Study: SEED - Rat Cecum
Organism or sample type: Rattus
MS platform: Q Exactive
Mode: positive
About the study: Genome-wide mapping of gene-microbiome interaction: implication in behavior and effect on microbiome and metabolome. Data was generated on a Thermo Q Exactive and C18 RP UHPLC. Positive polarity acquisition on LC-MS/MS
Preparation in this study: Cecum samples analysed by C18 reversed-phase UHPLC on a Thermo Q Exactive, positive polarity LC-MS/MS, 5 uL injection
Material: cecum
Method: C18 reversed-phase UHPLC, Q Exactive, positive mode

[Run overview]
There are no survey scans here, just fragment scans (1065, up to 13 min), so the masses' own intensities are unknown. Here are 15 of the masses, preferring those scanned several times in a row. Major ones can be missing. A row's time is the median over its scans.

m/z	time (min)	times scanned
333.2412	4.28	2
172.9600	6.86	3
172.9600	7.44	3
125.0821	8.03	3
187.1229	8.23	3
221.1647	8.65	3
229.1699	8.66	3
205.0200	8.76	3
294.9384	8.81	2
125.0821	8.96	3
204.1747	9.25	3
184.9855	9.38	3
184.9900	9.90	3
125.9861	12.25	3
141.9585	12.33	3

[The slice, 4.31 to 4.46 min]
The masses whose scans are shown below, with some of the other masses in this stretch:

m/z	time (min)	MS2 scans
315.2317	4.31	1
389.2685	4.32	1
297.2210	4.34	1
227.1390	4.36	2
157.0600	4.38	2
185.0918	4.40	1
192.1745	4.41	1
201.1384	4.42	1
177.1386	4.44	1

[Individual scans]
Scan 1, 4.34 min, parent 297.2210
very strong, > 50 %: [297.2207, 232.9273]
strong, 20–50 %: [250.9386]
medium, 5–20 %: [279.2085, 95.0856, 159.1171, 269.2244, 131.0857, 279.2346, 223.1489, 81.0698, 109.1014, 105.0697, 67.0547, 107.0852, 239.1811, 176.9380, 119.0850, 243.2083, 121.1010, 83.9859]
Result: The ion is C21H29O+. A better scan would help confirm this.

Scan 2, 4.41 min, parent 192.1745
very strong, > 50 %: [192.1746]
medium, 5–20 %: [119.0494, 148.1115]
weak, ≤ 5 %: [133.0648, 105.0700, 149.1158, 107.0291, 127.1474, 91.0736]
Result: Tentative composition C13H22N+.

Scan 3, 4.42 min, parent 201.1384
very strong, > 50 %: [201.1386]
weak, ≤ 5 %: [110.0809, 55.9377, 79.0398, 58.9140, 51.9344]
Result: The ion is C13H17N2+. A better scan would help confirm this.

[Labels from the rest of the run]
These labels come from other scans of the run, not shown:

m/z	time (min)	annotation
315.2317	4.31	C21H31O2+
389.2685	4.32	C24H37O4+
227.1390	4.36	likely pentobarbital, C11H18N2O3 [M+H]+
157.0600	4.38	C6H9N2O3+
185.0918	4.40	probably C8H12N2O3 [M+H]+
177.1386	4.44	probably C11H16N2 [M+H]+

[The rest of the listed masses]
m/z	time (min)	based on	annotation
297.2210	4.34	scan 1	probably C21H29O+
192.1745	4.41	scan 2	tentatively C13H22N+
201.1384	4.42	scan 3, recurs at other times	probably C13H17N2+ (perhaps background, or a peak's tail)